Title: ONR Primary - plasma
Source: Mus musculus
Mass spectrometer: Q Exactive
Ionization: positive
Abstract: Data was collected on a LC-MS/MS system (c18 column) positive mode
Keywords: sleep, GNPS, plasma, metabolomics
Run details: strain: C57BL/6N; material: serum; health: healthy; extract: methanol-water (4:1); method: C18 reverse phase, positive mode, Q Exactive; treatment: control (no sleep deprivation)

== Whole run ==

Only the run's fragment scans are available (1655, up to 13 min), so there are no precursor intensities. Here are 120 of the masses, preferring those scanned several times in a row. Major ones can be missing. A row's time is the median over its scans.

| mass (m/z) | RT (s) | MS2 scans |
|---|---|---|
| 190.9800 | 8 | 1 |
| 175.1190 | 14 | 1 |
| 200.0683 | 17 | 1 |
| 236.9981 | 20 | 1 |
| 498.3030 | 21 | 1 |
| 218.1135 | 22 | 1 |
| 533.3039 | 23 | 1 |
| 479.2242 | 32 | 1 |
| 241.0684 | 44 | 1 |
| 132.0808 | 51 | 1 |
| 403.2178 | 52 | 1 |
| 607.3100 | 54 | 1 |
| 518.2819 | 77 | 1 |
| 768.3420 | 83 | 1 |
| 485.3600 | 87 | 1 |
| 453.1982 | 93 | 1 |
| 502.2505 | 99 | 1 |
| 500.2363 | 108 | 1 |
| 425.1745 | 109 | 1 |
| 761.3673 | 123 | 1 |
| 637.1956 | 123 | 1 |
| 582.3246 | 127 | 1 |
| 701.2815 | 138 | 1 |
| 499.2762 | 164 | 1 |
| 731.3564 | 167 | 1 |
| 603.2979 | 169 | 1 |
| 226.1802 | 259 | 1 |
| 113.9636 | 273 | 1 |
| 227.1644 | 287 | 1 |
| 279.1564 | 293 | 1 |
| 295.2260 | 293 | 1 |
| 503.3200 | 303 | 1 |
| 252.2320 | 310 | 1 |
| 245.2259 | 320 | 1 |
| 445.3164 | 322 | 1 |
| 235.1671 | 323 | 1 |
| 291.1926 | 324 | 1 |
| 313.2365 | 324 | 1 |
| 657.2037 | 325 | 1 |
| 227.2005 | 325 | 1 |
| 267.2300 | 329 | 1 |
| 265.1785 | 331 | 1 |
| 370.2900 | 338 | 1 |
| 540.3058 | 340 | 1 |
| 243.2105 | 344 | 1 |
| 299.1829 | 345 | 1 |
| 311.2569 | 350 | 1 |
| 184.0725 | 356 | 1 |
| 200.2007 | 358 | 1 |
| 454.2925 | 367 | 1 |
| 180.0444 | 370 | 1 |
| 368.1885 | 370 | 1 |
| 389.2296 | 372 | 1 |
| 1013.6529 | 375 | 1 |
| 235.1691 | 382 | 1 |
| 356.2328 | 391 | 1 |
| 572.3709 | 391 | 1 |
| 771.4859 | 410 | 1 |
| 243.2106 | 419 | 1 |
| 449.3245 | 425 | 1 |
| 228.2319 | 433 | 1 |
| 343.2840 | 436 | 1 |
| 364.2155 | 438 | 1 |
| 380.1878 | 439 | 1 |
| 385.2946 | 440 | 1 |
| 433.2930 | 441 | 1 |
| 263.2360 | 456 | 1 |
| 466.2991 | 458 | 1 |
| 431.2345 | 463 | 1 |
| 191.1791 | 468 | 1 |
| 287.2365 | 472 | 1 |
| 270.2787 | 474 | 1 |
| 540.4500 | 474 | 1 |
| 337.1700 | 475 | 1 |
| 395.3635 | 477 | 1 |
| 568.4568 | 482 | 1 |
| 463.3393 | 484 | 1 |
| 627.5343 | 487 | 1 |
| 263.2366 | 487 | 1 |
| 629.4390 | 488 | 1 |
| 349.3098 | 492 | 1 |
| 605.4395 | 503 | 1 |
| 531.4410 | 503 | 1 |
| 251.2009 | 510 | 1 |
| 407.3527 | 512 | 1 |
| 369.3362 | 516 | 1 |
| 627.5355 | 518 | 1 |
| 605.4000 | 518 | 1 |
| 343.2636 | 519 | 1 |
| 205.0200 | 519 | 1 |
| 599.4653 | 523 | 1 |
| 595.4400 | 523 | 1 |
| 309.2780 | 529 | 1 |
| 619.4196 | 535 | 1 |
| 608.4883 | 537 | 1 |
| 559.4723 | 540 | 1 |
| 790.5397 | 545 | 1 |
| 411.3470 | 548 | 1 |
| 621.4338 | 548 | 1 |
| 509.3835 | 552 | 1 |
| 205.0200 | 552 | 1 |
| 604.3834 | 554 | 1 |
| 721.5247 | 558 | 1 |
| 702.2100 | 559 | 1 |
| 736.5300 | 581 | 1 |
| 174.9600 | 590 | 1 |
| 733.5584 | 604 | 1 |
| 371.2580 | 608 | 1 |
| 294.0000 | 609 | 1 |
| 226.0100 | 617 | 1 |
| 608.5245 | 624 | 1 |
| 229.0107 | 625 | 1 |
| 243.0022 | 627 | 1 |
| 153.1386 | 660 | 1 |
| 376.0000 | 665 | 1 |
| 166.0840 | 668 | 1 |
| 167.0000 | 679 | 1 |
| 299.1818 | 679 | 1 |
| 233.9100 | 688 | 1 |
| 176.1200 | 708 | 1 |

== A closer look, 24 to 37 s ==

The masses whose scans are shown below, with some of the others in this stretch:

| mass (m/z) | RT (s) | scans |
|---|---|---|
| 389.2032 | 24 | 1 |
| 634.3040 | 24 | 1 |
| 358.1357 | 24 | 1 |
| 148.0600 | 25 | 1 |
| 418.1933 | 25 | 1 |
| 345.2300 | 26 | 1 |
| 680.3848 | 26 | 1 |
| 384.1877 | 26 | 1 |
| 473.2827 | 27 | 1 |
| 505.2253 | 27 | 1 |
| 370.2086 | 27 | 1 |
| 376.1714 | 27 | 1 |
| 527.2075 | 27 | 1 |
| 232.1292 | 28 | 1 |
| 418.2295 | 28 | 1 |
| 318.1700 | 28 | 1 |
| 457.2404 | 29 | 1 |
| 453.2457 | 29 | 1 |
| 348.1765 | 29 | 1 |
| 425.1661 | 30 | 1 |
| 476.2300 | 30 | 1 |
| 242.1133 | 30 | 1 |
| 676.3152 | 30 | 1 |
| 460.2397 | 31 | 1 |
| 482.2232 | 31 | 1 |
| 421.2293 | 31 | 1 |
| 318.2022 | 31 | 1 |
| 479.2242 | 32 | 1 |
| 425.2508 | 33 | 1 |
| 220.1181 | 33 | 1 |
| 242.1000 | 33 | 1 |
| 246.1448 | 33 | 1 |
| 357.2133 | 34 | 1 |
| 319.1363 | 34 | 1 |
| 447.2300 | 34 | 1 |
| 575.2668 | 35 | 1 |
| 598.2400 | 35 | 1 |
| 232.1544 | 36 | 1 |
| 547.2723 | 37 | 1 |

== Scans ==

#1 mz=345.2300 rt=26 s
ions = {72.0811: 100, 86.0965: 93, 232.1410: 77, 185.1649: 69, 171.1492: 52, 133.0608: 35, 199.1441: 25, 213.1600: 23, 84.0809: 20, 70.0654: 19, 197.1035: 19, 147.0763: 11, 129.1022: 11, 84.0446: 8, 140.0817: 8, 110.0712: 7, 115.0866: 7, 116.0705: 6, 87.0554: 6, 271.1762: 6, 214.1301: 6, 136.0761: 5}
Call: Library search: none. No formula scored well. Fragments with one fitting formula: 171.1492 C9H19N2O+, 140.0817 C6H10N3O+, 136.0761 C8H10NO+, 129.1022 C6H13N2O+, 116.0705 C5H10NO2+, 115.0866 C5H11N2O+, 110.0712 C5H8N3+, 87.0554 C3H7N2O+, 86.0965 C5H12N+, 84.0809 C5H10N+, 84.0446 C4H6NO+, 72.0811 C4H10N+, 70.0654 C4H8N+. Possible markers: 86.0965 (leucine or isoleucine immonium), 84.0809 (lysine or pipecolate immonium), 70.0654 (proline immonium).

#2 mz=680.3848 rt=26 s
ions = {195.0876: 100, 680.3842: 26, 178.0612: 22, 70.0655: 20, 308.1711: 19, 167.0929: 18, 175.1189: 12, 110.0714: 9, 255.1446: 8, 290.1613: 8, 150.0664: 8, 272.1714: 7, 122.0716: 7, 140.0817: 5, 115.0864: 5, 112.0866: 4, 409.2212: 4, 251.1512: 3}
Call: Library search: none. No formula scored well. Fragments with one fitting formula: 167.0929 C7H11N4O+, 122.0716 C6H8N3+, 110.0714 C5H8N3+, 70.0655 C4H8N+. Possible markers: 70.0655 (proline immonium).

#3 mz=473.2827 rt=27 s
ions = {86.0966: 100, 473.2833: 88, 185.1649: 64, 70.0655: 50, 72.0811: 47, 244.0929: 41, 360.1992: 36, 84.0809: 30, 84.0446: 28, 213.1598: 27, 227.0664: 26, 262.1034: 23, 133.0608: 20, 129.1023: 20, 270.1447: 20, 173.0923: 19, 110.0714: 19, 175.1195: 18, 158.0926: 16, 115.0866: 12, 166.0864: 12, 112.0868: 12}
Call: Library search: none. Tentative formulas, best first: C19H37N8O6+ 0.16. Fragments with one fitting formula: 173.0923 C7H13N2O3+, 158.0926 C6H12N3O2+, 129.1023 C6H13N2O+, 115.0866 C5H11N2O+, 112.0868 C5H10N3+, 110.0714 C5H8N3+, 86.0966 C5H12N+, 84.0809 C5H10N+, 84.0446 C4H6NO+, 72.0811 C4H10N+, 70.0655 C4H8N+. Possible markers: 110.0714 (histidine immonium), 86.0966 (leucine or isoleucine immonium), 84.0809 (lysine or pipecolate immonium).

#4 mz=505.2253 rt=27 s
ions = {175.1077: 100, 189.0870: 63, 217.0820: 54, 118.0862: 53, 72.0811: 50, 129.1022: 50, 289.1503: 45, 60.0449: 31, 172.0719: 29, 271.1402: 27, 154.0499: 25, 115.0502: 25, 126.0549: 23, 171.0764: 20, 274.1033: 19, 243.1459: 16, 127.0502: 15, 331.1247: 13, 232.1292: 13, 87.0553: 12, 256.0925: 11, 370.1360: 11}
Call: C19H33N6O10+; most likely C19H32N6O10 as [M+H]+. No structure assigned. Class: Polypeptides.
Ranked candidates for C19H32N6O10 [M+H]+: CC(C)C(NC(=O)CNC(=O)CNC(=O)CNC(=O)C(CCC(=O)O)NC(=O)C(N)CO)C(=O)O (in silico) (0.19); not listed (0.81)
Fragment ions: 60.0449 C2H6NO+; 72.0811 C4H10N+; 87.0553 C3H7N2O+; 115.0502 C4H7N2O2+; 118.0862 C5H12NO2+; 126.0549 C6H8NO2+; 127.0502 C5H7N2O2+; 129.1022 C6H13N2O+; 154.0499 C7H8NO3+; 171.0764 C7H11N2O3+; 172.0719 C6H10N3O3+; 175.1077 C7H15N2O3+; 189.0870 C7H13N2O4+; 217.0820 C8H13N2O5+; 232.1292 C9H18N3O4+; 243.1459 C10H19N4O3+; 256.0925 C10H14N3O5+; 271.1402 C11H19N4O4+; 274.1033 C10H16N3O6+; 289.1503 C11H21N4O5+; 331.1247 C12H19N4O7+; 370.1360 C14H20N5O7+

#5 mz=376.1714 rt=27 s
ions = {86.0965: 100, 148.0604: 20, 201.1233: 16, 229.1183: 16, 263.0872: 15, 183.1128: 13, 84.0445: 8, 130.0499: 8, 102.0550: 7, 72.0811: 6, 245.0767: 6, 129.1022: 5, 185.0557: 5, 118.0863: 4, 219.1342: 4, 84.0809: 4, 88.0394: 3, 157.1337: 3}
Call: [M+H]+ of C15H25N3O8; a weak lead is Ile-Asp-Glu, CCC(C)C(N)C(=O)NC(CC(=O)O)C(=O)NC(CCC(=O)O)C(=O)O or something close to it.
Ranked candidates for C15H25N3O8 [M+H]+: Ile-Asp-Glu, CCC(C)C(N)C(=O)NC(CC(=O)O)C(=O)NC(CCC(=O)O)C(=O)O (0.38); Leu-Asp-Glu, CC(C)CC(N)C(=O)NC(CC(=O)O)C(=O)NC(CCC(=O)O)C(=O)O (0.05); not listed (0.57)
Fragment ions: 72.0811 C4H10N+; 84.0445 C4H6NO+; 86.0965 C5H12N+; 102.0550 C4H8NO2+; 129.1022 C6H13N2O+; 130.0499 C5H8NO3+; 148.0604 C5H10NO4+; 183.1128 C9H15N2O2+; 185.0557 C7H9N2O4+; 201.1233 C9H17N2O3+; 229.1183 C10H17N2O4+; 245.0767 C9H13N2O6+; 263.0872 C9H15N2O7+

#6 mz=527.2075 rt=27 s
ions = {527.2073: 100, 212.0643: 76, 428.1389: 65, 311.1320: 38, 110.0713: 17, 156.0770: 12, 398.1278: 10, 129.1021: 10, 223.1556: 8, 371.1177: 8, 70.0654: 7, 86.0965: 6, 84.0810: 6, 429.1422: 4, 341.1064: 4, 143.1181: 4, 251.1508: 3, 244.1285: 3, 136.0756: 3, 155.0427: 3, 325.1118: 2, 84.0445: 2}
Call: Comes out with scan 4, and together they fit one molecule, C19H32N6O10, as [M+H]+ there and [M+Na]+ here. So this ion is probably C19H32N6NaO10+.
Fragment ions: 70.0654 C4H8N+; 84.0810 C5H10N+; 86.0965 C5H12N+; 110.0713 C5H8N3+; 129.1021 C6H13N2O+; 143.1181 C7H15N2O+; 156.0770 C6H10N3O2+; 212.0643 C6H11N3NaO4+; 223.1556 C11H19N4O+; 251.1508 C12H19N4O2+; 371.1177 C12H20N4NaO8+; 398.1278 C13H21N5NaO8+; 428.1389 C14H23N5NaO9+; 527.2073 C19H32N6NaO10+ (precursor)

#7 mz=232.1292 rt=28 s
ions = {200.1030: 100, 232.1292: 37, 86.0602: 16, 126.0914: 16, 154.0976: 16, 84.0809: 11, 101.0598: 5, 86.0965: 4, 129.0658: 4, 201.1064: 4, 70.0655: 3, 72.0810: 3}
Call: The ion is C9H18N3O4+.
Fragment ions: 84.0809 C5H10N+; 86.0602 C4H8NO+; 86.0965 C5H12N+; 101.0598 C5H9O2+; 126.0914 C7H12NO+; 154.0976 C7H12N3O+; 200.1030 C8H14N3O3+; 232.1292 C9H18N3O4+ (precursor)

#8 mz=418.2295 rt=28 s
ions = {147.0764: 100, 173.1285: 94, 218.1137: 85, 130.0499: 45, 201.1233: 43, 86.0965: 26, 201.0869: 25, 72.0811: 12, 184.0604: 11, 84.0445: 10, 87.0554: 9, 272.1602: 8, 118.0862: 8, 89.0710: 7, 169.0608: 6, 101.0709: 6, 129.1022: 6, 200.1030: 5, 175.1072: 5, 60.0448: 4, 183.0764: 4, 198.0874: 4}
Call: C17H32N5O7+; most likely C17H31N5O7 as [M+H]+. No structure assigned. Class: Polypeptides.
Ranked candidates for C17H31N5O7 [M+H]+: CCC(C)C(NC(=O)C(N)CO)C(=O)NC(C)C(=O)NC(CCC(N)=O)C(=O)O (in silico) (0.07); CC(C)CC(NC(=O)C(N)CO)C(=O)NC(C)C(=O)NC(CCC(N)=O)C(=O)O (in silico) (0.06); not listed (0.87)
Fragment ions: 60.0448 C2H6NO+; 72.0811 C4H10N+; 84.0445 C4H6NO+; 86.0965 C5H12N+; 87.0554 C3H7N2O+; 89.0710 C3H9N2O+; 101.0709 C4H9N2O+; 118.0862 C5H12NO2+; 129.1022 C6H13N2O+; 130.0499 C5H8NO3+; 147.0764 C5H11N2O3+; 169.0608 C7H9N2O3+; 173.1285 C8H17N2O2+; 175.1072 C7H15N2O3+; 183.0764 C8H11N2O3+; 184.0604 C8H10NO4+; 198.0874 C8H12N3O3+; 200.1030 C8H14N3O3+; 201.0869 C8H13N2O4+; 201.1233 C9H17N2O3+; 218.1137 C8H16N3O4+; 272.1602 C12H22N3O4+

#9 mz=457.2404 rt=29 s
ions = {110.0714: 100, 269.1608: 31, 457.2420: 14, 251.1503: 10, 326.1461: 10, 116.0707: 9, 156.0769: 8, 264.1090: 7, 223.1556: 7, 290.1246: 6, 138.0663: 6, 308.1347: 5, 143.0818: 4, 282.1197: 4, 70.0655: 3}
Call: C19H33N6O7+; most likely C19H32N6O7 as [M+H]+. No structure assigned.
Ranked candidates for C19H32N6O7 [M+H]+: CCC(C)C(NC(=O)C(Cc1cnc[nH]1)NC(=O)C(NC(=O)C(N)CO)C(C)O)C(=O)O (in silico) (0.11); CC(C)CC(NC(=O)C(Cc1cnc[nH]1)NC(=O)C(NC(=O)C(N)CO)C(C)O)C(=O)O (in silico) (0.10); not listed (0.79)
Fragment ions: 110.0714 C5H8N3+; 116.0707 C5H10NO2+; 138.0663 C6H8N3O+; 156.0769 C6H10N3O2+; 223.1556 C11H19N4O+; 251.1503 C12H19N4O2+; 264.1090 C11H14N5O3+; 269.1608 C12H21N4O3+; 290.1246 C12H20NO7+; 308.1347 C13H18N5O4+; 326.1461 C13H20N5O5+; 457.2420 C19H33N6O7+ (precursor)

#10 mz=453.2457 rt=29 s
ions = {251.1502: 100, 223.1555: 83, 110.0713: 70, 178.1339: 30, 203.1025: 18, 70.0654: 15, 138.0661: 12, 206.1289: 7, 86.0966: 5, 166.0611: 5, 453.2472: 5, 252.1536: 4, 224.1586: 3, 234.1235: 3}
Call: C20H33N6O6+; most likely C20H32N6O6 as [M+H]+. No structure assigned.
Fragment ions: 70.0654 C4H8N+; 86.0966 C5H12N+; 110.0713 C5H8N3+; 138.0661 C6H8N3O+; 166.0611 C7H8N3O2+; 178.1339 C10H16N3+; 203.1025 C8H15N2O4+; 206.1289 C11H16N3O+; 223.1555 C11H19N4O+; 251.1502 C12H19N4O2+; 453.2472 C20H33N6O6+ (precursor)

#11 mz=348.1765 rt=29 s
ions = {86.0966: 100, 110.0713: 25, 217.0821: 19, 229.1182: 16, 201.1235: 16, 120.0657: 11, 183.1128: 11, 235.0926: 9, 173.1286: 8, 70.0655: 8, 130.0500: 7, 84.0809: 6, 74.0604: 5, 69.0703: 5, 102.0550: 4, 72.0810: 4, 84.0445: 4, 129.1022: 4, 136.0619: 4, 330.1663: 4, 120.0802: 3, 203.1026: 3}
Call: [M+H]+ of C14H25N3O7; a weak lead is Ile-Asp-Thr, CCC(C)C(N)C(=O)NC(CC(=O)O)C(=O)NC(C(=O)O)C(C)O or something close to it.
Ranked candidates for C14H25N3O7 [M+H]+: Ile-Asp-Thr, CCC(C)C(N)C(=O)NC(CC(=O)O)C(=O)NC(C(=O)O)C(C)O (0.35); Leu-Asp-Thr, CC(C)CC(N)C(=O)NC(CC(=O)O)C(=O)NC(C(=O)O)C(C)O (0.05); not listed (0.60)
Fragment ions: 69.0703 C5H9+; 70.0655 C4H8N+; 72.0810 C4H10N+; 74.0604 C3H8NO+; 84.0445 C4H6NO+; 84.0809 C5H10N+; 86.0966 C5H12N+; 102.0550 C4H8NO2+; 110.0713 C5H8N3+; 120.0657 C4H10NO3+; 129.1022 C6H13N2O+; 130.0500 C5H8NO3+; 173.1286 C8H17N2O2+; 183.1128 C9H15N2O2+; 201.1235 C9H17N2O3+; 217.0821 C8H13N2O5+; 229.1182 C10H17N2O4+; 235.0926 C8H15N2O6+

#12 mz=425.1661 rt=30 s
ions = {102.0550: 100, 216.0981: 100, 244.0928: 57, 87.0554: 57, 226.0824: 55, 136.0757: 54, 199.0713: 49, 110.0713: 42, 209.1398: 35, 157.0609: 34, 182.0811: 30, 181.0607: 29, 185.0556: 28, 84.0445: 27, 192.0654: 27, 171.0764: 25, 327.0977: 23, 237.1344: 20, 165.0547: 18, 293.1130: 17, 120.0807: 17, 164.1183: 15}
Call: [M+H]+ of C18H24N4O8; probably Asn-Glu-Tyr, NC(=O)CC(N)C(=O)NC(CCC(=O)O)C(=O)NC(Cc1ccc(O)cc1)C(=O)O or a near isomer.
Fragment ions: 84.0445 C4H6NO+; 87.0554 C3H7N2O+; 102.0550 C4H8NO2+; 110.0713 C5H8N3+; 120.0807 C8H10N+; 136.0757 C8H10NO+; 157.0609 C6H9N2O3+; 164.1183 C9H14N3+; 165.0547 C9H9O3+; 171.0764 C7H11N2O3+; 181.0607 C8H9N2O3+; 182.0811 C9H12NO3+; 185.0556 C7H9N2O4+; 192.0654 C10H10NO3+; 199.0713 C8H11N2O4+; 209.1398 C10H17N4O+; 216.0981 C8H14N3O4+; 226.0824 C9H12N3O4+; 237.1344 C11H17N4O2+; 244.0928 C9H14N3O5+; 293.1130 C14H17N2O5+; 327.0977 C17H15N2O5+

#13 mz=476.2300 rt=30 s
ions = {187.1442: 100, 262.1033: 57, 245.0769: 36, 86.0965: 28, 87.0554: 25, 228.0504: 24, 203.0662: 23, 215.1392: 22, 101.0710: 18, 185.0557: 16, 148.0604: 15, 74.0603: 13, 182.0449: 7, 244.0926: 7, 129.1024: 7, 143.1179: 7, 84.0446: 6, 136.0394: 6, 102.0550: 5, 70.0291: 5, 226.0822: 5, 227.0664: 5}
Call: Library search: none. No formula scored well. Fragments with one fitting formula: 143.1179 C7H15N2O+, 129.1024 C6H13N2O+, 102.0550 C4H8NO2+, 101.0710 C4H9N2O+, 87.0554 C3H7N2O+, 86.0965 C5H12N+, 84.0446 C4H6NO+, 74.0603 C3H8NO+, 70.0291 C3H4NO+. Possible markers: 86.0965 (leucine or isoleucine immonium).

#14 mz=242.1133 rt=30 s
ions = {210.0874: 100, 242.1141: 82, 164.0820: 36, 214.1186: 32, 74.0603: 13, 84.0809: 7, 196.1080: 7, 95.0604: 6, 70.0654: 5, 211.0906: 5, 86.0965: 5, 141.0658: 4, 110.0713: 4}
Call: C10H16N3O4+; most likely C10H15N3O4 as [M+H]+. No structure assigned.
Ranked candidates for C10H15N3O4 [M+H]+: COCCC(=O)NC(Cc1cnc[nH]1)C(=O)O (0.34); 2-imino-3-methylene-5-(carboxy-threoninyl)pyrrolidine, C=C1CC(C(=O)NC(C(=O)O)C(C)O)NC1=N (0.04); not listed (0.62)
Fragment ions: 70.0654 C4H8N+; 74.0603 C3H8NO+; 84.0809 C5H10N+; 86.0965 C5H12N+; 95.0604 C5H7N2+; 141.0658 C6H9N2O2+; 164.0820 C8H10N3O+; 196.1080 C9H14N3O2+; 210.0874 C9H12N3O3+; 214.1186 C9H16N3O3+; 242.1141 C10H16N3O4+ (precursor)

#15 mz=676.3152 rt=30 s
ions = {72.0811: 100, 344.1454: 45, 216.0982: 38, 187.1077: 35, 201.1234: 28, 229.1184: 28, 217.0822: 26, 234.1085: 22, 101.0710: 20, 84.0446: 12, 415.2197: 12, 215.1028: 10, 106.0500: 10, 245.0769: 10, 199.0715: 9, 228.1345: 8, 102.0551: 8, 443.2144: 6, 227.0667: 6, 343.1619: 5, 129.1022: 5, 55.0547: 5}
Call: Tentative composition C27H46N7O13+.
Fragment ions: 55.0547 C4H7+; 72.0811 C4H10N+; 84.0446 C4H6NO+; 101.0710 C4H9N2O+; 102.0551 C4H8NO2+; 106.0500 C3H8NO3+; 129.1022 C6H13N2O+; 187.1077 C8H15N2O3+; 199.0715 C8H11N2O4+; 201.1234 C9H17N2O3+; 215.1028 C9H15N2O4+; 216.0982 C8H14N3O4+; 217.0822 C8H13N2O5+; 228.1345 C10H18N3O3+; 229.1184 C10H17N2O4+; 234.1085 C8H16N3O5+; 245.0769 C9H13N2O6+; 343.1619 C14H23N4O6+; 415.2197 C18H31N4O7+; 443.2144 C19H31N4O8+

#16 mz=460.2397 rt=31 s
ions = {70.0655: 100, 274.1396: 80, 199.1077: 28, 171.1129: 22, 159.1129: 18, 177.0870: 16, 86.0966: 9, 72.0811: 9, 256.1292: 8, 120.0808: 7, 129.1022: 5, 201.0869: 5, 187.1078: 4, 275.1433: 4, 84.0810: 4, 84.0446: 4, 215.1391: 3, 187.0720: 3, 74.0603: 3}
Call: C19H34N5O8+; most likely C19H33N5O8 as [M+H]+. No structure assigned. Class: Polypeptides.
Ranked candidates for C19H33N5O8 [M+H]+: CC(C)C(NC(=O)C(N)CO)C(=O)N1CCCC1C(=O)NC(C(=O)NCC(=O)O)C(C)O (in silico) (0.15); not listed (0.85)
Fragment ions: 70.0655 C4H8N+; 72.0811 C4H10N+; 86.0966 C5H12N+; 120.0808 C8H10N+; 129.1022 C6H13N2O+; 159.1129 C7H15N2O2+; 171.1129 C8H15N2O2+; 177.0870 C6H13N2O4+; 199.1077 C9H15N2O3+; 201.0869 C8H13N2O4+; 256.1292 C11H18N3O4+; 274.1396 C11H20N3O5+

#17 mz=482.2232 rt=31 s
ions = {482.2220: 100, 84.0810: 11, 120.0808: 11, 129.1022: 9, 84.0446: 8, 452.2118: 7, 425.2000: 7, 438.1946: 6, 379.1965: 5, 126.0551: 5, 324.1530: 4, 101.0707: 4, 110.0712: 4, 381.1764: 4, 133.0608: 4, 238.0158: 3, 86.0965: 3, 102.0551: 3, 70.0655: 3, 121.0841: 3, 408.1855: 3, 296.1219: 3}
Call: Comes out with scan 16, and the two masses fit one molecule, C19H33N5O8, as [M+H]+ there and [M+Na]+ here. That would make the ion C19H33N5NaO8+.
Fragment ions: 70.0655 C4H8N+; 84.0446 C4H6NO+; 84.0810 C5H10N+; 86.0965 C5H12N+; 101.0707 C4H9N2O+; 102.0551 C4H8NO2+; 110.0712 C5H8N3+; 120.0808 C8H10N+; 126.0551 C6H8NO2+; 129.1022 C6H13N2O+; 133.0608 C4H9N2O3+; 296.1219 C11H19N3NaO5+; 324.1530 C13H23N3NaO5+; 381.1764 C17H25N4O6+; 408.1855 C16H27N5NaO6+; 425.2000 C17H30N4NaO7+; 438.1946 C17H29N5NaO7+; 452.2118 C18H31N5NaO7+; 482.2220 C19H33N5NaO8+ (precursor)

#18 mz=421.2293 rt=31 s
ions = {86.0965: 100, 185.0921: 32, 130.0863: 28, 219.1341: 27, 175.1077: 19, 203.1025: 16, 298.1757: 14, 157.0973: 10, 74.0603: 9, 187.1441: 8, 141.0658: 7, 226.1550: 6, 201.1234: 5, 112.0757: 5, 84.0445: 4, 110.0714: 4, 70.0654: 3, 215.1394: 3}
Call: C17H33N4O8+; most likely C17H32N4O8 as [M+H]+. No structure assigned.
Ranked candidates for C17H32N4O8 [M+H]+: CC(C)CC(NC(=O)C(NC(=O)C(N)C(C)O)C(C)O)C(=O)NC(CO)C(=O)O (in silico) (0.09); CCC(C)C(NC(=O)C(NC(=O)C(N)C(C)O)C(C)O)C(=O)NC(CO)C(=O)O (in silico) (0.04); not listed (0.87)
Fragment ions: 74.0603 C3H8NO+; 86.0965 C5H12N+; 112.0757 C6H10NO+; 130.0863 C6H12NO2+; 141.0658 C6H9N2O2+; 157.0973 C7H13N2O2+; 175.1077 C7H15N2O3+; 185.0921 C8H13N2O3+; 187.1441 C9H19N2O2+; 201.1234 C9H17N2O3+; 203.1025 C8H15N2O4+; 219.1341 C9H19N2O4+; 226.1550 C11H20N3O2+; 298.1757 C14H24N3O4+

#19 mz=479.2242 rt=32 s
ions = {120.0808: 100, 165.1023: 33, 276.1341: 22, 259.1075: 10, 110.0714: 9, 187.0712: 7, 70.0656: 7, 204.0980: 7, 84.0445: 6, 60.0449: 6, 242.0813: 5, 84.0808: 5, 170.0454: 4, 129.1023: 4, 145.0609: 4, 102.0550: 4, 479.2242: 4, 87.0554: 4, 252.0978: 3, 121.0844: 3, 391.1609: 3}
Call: Elutes with scan 9, and the two masses fit one molecule, C19H32N6O7, as [M+H]+ there and [M+Na]+ here. Without that clue: C21H31N6O7+; most likely C21H30N6O7 as [M+H]+. No structure assigned.
Fragment ions: 60.0449 C2H6NO+; 70.0656 C4H8N+; 84.0445 C4H6NO+; 84.0808 C5H10N+; 110.0714 C5H8N3+; 120.0808 C8H10N+; 165.1023 C9H13N2O+; 187.0712 C7H11N2O4+; 204.0980 C7H14N3O4+; 242.0813 C14H12NO3+; 259.1075 C14H15N2O3+; 276.1341 C14H18N3O3+; 479.2242 C21H31N6O7+ (precursor)

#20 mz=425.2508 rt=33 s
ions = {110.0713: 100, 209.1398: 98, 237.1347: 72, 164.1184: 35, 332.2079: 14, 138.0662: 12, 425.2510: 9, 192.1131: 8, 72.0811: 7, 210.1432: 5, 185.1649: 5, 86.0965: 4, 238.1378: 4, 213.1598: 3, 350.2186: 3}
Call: C19H33N6O5+; most likely C19H32N6O5 as [M+H]+. No structure assigned. Class: Polypeptides.
Ranked candidates for C19H32N6O5 [M+H]+: CC(C)CC(NC(=O)C(NC(=O)C(N)Cc1cnc[nH]1)C(C)C)C(=O)NCC(=O)O (in silico) (0.14); CCC(C)C(NC(=O)C(NC(=O)C(N)Cc1cnc[nH]1)C(C)C)C(=O)NCC(=O)O (in silico) (0.05); not listed (0.81)
Fragment ions: 72.0811 C4H10N+; 86.0965 C5H12N+; 110.0713 C5H8N3+; 138.0662 C6H8N3O+; 164.1184 C9H14N3+; 185.1649 C10H21N2O+; 192.1131 C10H14N3O+; 209.1398 C10H17N4O+; 237.1347 C11H17N4O2+; 332.2079 C17H26N5O2+; 425.2510 C19H33N6O5+ (precursor)

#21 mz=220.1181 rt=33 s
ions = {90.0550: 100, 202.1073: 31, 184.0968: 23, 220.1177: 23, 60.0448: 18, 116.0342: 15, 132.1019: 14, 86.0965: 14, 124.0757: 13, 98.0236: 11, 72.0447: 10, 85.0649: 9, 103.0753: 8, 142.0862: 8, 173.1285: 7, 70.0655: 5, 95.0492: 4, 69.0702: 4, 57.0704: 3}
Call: Neutral formula C9H17NO5 ([M+H]+); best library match pantothenic acid, SMILES CC(C)(CO)C(O)C(=O)NCCC(=O)O.
Fragment ions: 57.0704 C4H9+; 69.0702 C5H9+; 72.0447 C3H6NO+; 85.0649 C5H9O+; 86.0965 C5H12N+; 90.0550 C3H8NO2+; 95.0492 C6H7O+; 98.0236 C4H4NO2+; 103.0753 C5H11O2+; 116.0342 C4H6NO3+; 124.0757 C7H10NO+; 142.0862 C7H12NO2+; 184.0968 C9H14NO3+; 202.1073 C9H16NO4+; 220.1177 C9H18NO5+ (precursor)

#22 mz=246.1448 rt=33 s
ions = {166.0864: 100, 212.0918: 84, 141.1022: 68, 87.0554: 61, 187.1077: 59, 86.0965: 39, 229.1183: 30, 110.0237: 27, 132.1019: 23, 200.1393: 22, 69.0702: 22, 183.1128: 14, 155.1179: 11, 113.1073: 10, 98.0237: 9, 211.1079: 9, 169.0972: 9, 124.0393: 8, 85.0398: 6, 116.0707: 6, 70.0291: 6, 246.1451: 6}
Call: C10H20N3O4+; most likely C10H19N3O4 as [M+H]+. No structure assigned.
Ranked candidates for C10H19N3O4 [M+H]+: Asparaginyl-Isoleucine, CCC(C)C(NC(=O)C(N)CC(N)=O)C(=O)O (0.18); Asn-Leu, CC(C)CC(NC(=O)C(N)CC(N)=O)C(=O)O (0.04); not listed (0.78)
Fragment ions: 69.0702 C5H9+; 70.0291 C3H4NO+; 85.0398 C3H5N2O+; 86.0965 C5H12N+; 87.0554 C3H7N2O+; 98.0237 C4H4NO2+; 110.0237 C5H4NO2+; 113.1073 C6H13N2+; 116.0707 C5H10NO2+; 124.0393 C6H6NO2+; 132.1019 C6H14NO2+; 141.1022 C7H13N2O+; 155.1179 C8H15N2O+; 166.0864 C9H12NO2+; 169.0972 C8H13N2O2+; 183.1128 C9H15N2O2+; 187.1077 C8H15N2O3+; 200.1393 C9H18N3O2+; 211.1079 C10H15N2O3+; 229.1183 C10H17N2O4+; 246.1451 C10H20N3O4+ (precursor)

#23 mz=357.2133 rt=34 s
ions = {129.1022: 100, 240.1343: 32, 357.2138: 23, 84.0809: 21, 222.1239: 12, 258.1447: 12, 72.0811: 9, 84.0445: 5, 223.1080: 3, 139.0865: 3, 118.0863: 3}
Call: The ion is C16H29N4O5+.
Ranked candidates: Glu-Lys-Val, CC(C)C(NC(=O)C(CCCCN)NC(=O)C(N)CCC(=O)O)C(=O)O as [M+H-H2O]+ (0.17); CC(C)C(NC(=O)C(CCCCN)NC(=O)C1CCC(=O)N1)C(=O)O as [M+H]+ (in silico) (0.11); not listed (0.72)
Fragment ions: 72.0811 C4H10N+; 84.0445 C4H6NO+; 84.0809 C5H10N+; 129.1022 C6H13N2O+; 222.1239 C11H16N3O2+; 240.1343 C11H18N3O3+; 258.1447 C11H20N3O4+; 357.2138 C16H29N4O5+ (precursor)

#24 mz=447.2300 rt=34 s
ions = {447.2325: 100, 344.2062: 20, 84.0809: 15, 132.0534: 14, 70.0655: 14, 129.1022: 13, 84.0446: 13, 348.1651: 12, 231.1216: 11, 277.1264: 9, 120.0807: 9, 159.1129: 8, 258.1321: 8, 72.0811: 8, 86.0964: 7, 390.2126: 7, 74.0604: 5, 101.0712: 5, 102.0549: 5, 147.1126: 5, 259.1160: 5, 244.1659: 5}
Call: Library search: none. No formula scored well. Fragments with one fitting formula: 159.1129 C7H15N2O2+, 147.1126 C6H15N2O2+, 129.1022 C6H13N2O+, 120.0807 C8H10N+, 102.0549 C4H8NO2+, 101.0712 C4H9N2O+, 86.0964 C5H12N+, 84.0809 C5H10N+, 84.0446 C4H6NO+, 74.0604 C3H8NO+, 72.0811 C4H10N+, 70.0655 C4H8N+. Possible markers: 120.0807 (phenylalanine immonium), 86.0964 (leucine or isoleucine immonium), 84.0809 (lysine or pipecolate immonium).

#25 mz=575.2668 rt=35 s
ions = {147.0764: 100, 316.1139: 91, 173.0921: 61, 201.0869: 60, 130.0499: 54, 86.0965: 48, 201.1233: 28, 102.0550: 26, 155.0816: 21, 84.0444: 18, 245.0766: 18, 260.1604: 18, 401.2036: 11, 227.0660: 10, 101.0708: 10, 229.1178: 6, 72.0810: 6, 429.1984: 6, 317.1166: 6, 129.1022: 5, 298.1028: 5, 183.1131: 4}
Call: Tentative composition C23H39N6O11+.
Fragment ions: 72.0810 C4H10N+; 84.0444 C4H6NO+; 86.0965 C5H12N+; 101.0708 C4H9N2O+; 102.0550 C4H8NO2+; 129.1022 C6H13N2O+; 130.0499 C5H8NO3+; 147.0764 C5H11N2O3+; 155.0816 C7H11N2O2+; 173.0921 C7H13N2O3+; 183.1131 C9H15N2O2+; 201.0869 C8H13N2O4+; 201.1233 C9H17N2O3+; 227.0660 C9H11N2O5+; 229.1178 C10H17N2O4+; 245.0766 C9H13N2O6+; 260.1604 C11H22N3O4+; 298.1028 C12H16N3O6+; 316.1139 C12H18N3O7+; 401.2036 C17H29N4O7+; 429.1984 C18H29N4O8+

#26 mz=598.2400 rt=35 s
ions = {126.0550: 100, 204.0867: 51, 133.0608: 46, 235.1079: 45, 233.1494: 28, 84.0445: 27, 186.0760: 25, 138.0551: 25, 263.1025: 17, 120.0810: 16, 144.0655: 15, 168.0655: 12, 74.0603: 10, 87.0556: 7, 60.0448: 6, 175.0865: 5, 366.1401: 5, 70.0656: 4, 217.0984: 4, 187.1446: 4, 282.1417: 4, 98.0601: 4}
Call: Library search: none. No formula scored well. Fragments with one fitting formula: 168.0655 C8H10NO3+, 144.0655 C6H10NO3+, 138.0551 C7H8NO2+, 126.0550 C6H8NO2+, 120.0810 C8H10N+, 87.0556 C3H7N2O+, 84.0445 C4H6NO+, 74.0603 C3H8NO+, 60.0448 C2H6NO+. Possible markers: 120.0810 (phenylalanine immonium), 84.0445 (glutamate or glutamine fragment).

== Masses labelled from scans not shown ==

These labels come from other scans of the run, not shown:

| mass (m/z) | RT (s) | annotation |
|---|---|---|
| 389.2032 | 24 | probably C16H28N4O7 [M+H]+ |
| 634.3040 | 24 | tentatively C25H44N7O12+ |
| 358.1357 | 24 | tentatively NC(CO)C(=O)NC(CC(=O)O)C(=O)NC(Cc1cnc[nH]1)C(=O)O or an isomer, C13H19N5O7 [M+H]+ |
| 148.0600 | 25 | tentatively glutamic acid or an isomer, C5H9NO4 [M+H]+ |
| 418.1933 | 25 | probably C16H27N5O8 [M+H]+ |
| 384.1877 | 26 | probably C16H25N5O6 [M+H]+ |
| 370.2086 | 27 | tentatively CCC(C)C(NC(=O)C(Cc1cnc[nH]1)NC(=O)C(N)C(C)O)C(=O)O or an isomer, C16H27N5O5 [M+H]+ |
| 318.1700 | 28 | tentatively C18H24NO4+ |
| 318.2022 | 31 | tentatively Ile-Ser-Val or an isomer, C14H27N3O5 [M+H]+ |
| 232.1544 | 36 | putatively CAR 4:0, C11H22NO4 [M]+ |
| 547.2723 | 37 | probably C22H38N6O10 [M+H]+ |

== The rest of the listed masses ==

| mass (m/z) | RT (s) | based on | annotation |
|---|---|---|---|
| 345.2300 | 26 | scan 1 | unlabelled |
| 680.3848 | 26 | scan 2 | unlabelled |
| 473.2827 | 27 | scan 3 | unlabelled |
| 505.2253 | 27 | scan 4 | probably C19H32N6O10 [M+H]+ |
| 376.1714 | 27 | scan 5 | tentatively Ile-Asp-Glu or an isomer, C15H25N3O8 [M+H]+ |
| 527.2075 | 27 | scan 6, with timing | probably [M+Na]+ of the molecule that gives 505.2253 (C19H32N6O10) |
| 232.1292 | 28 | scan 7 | C9H18N3O4+ |
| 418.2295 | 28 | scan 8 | probably C17H31N5O7 [M+H]+ |
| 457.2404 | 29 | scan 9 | probably C19H32N6O7 [M+H]+ |
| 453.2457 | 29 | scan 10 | probably C20H32N6O6 [M+H]+ |
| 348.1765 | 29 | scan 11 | tentatively Ile-Asp-Thr or an isomer, C14H25N3O7 [M+H]+ |
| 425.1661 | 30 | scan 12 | likely Asn-Glu-Tyr or an isomer, C18H24N4O8 [M+H]+ |
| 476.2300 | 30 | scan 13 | unlabelled |
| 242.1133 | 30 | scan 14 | probably C10H15N3O4 [M+H]+ |
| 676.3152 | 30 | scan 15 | tentatively C27H46N7O13+ |
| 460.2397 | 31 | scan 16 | probably C19H33N5O8 [M+H]+ |
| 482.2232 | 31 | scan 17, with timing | probably [M+Na]+ of the molecule that gives 460.2397 (C19H33N5O8) |
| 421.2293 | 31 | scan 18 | probably C17H32N4O8 [M+H]+ |
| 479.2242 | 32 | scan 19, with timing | probably C21H30N6O7 [M+H]+, though it may just be [M+Na]+ of the molecule that gives 457.2404 (C19H32N6O7) |
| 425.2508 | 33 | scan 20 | probably C19H32N6O5 [M+H]+ |
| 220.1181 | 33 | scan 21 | putatively pantothenic acid, C9H17NO5 [M+H]+ |
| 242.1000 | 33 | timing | probably [M+Na]+ of the molecule that gives 220.1181 (putatively pantothenic acid) |
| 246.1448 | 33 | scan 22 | probably C10H19N3O4 [M+H]+ |
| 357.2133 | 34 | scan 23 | C16H29N4O5+ |
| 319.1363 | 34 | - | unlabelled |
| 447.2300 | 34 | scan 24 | unlabelled |
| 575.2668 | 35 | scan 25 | tentatively C23H39N6O11+ |
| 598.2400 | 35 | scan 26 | unlabelled |

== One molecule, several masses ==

- At 27 s, 2 masses probably come from one molecule, C19H32N6O10: 505.2253 [M+H]+ and 527.2075 [M+Na]+.
- At 31 s, 2 masses probably come from one molecule, C19H33N5O8: 460.2397 [M+H]+ and 482.2232 [M+Na]+.
- At 33 s, 2 masses probably come from one molecule, putatively pantothenic acid (C9H17NO5): 220.1181 [M+H]+ and 242.1000 [M+Na]+.